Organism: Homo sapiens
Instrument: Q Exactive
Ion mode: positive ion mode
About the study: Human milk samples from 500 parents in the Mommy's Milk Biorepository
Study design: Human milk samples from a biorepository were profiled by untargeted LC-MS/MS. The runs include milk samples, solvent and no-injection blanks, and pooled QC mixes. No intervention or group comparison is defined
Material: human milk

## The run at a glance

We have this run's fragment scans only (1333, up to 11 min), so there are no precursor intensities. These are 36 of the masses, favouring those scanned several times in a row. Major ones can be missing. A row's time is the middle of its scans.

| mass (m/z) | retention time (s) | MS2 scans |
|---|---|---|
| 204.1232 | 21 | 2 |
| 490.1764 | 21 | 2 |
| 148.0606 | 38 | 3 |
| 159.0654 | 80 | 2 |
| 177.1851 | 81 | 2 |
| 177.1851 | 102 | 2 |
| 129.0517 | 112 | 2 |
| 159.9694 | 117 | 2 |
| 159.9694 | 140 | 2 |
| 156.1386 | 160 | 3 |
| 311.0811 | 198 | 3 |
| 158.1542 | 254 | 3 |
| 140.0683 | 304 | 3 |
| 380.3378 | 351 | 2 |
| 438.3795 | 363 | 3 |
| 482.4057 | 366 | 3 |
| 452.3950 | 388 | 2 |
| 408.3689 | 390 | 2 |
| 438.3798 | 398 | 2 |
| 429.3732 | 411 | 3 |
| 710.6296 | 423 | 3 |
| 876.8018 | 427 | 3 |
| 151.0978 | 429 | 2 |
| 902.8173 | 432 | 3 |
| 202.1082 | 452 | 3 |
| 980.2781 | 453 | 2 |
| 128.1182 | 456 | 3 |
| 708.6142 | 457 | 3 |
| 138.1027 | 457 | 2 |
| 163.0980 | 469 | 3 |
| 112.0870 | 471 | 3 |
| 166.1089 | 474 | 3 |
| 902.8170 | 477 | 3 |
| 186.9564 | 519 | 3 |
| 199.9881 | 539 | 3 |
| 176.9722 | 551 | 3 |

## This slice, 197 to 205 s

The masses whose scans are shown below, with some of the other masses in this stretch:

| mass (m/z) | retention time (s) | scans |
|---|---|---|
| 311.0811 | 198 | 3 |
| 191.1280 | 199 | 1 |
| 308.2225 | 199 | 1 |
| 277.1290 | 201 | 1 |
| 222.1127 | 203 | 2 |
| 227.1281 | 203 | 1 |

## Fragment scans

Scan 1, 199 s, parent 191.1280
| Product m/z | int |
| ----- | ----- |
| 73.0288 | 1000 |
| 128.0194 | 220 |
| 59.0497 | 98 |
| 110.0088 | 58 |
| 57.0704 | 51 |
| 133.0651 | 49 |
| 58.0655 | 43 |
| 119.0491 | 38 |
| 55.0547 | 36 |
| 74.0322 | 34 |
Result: Likely formula C9H18O4 ([M+H]+, ion C9H19O4+).
Fragment ions: 73.0288 C3H5O2+ | 59.0497 C3H7O+ | 57.0704 C4H9+
Structure candidates for C9H18O4 [M+H]+, most likely first: 0.14 2-(2-butoxyethoxy)ethyl formate, CCCCOCCOCCOC=O | 0.86 none of these

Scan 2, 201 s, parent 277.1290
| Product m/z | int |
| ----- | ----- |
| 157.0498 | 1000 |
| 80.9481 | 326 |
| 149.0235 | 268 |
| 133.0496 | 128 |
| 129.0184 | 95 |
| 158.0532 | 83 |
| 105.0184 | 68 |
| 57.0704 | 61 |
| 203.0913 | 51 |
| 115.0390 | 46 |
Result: [M+H]+ of C12H20O7, probably Triethyl citrate, CCOC(=O)CC(O)(CC(=O)OCC)C(=O)OCC. Class: Carboxylic acids and derivatives.
Fragment ions: 203.0913 C9H15O5+ (C3H6O2 lost) | 157.0498 C7H9O4+ | 149.0235 C8H5O3+ | 133.0496 C5H9O4+ | 129.0184 C5H5O4+ | 115.0390 C5H7O3+ | 105.0184 C3H5O4+ | 57.0704 C4H9+
Structure candidates for C12H20O7 [M+H]+, most likely first: 0.84 Triethyl citrate, CCOC(=O)CC(O)(CC(=O)OCC)C(=O)OCC | 0.16 none of these

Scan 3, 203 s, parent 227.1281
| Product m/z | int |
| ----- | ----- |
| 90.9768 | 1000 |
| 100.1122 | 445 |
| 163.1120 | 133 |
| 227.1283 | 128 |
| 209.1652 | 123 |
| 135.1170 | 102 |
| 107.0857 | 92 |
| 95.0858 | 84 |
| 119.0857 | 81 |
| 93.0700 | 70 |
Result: Ion formula probably C12H19O4+. Some main peaks are unassigned, so the spectrum may be mixed.

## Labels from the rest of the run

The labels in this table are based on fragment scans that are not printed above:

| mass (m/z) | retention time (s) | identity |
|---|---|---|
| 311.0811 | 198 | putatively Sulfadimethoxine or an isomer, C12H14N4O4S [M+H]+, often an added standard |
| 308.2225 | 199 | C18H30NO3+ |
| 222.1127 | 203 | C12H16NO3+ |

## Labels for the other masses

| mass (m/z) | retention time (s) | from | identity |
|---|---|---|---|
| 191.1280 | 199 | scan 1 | probably C9H18O4 [M+H]+ |
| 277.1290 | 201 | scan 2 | likely Triethyl citrate, C12H20O7 [M+H]+, usually a lab contaminant |
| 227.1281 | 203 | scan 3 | tentatively C12H19O4+ (the spectrum may be mixed) |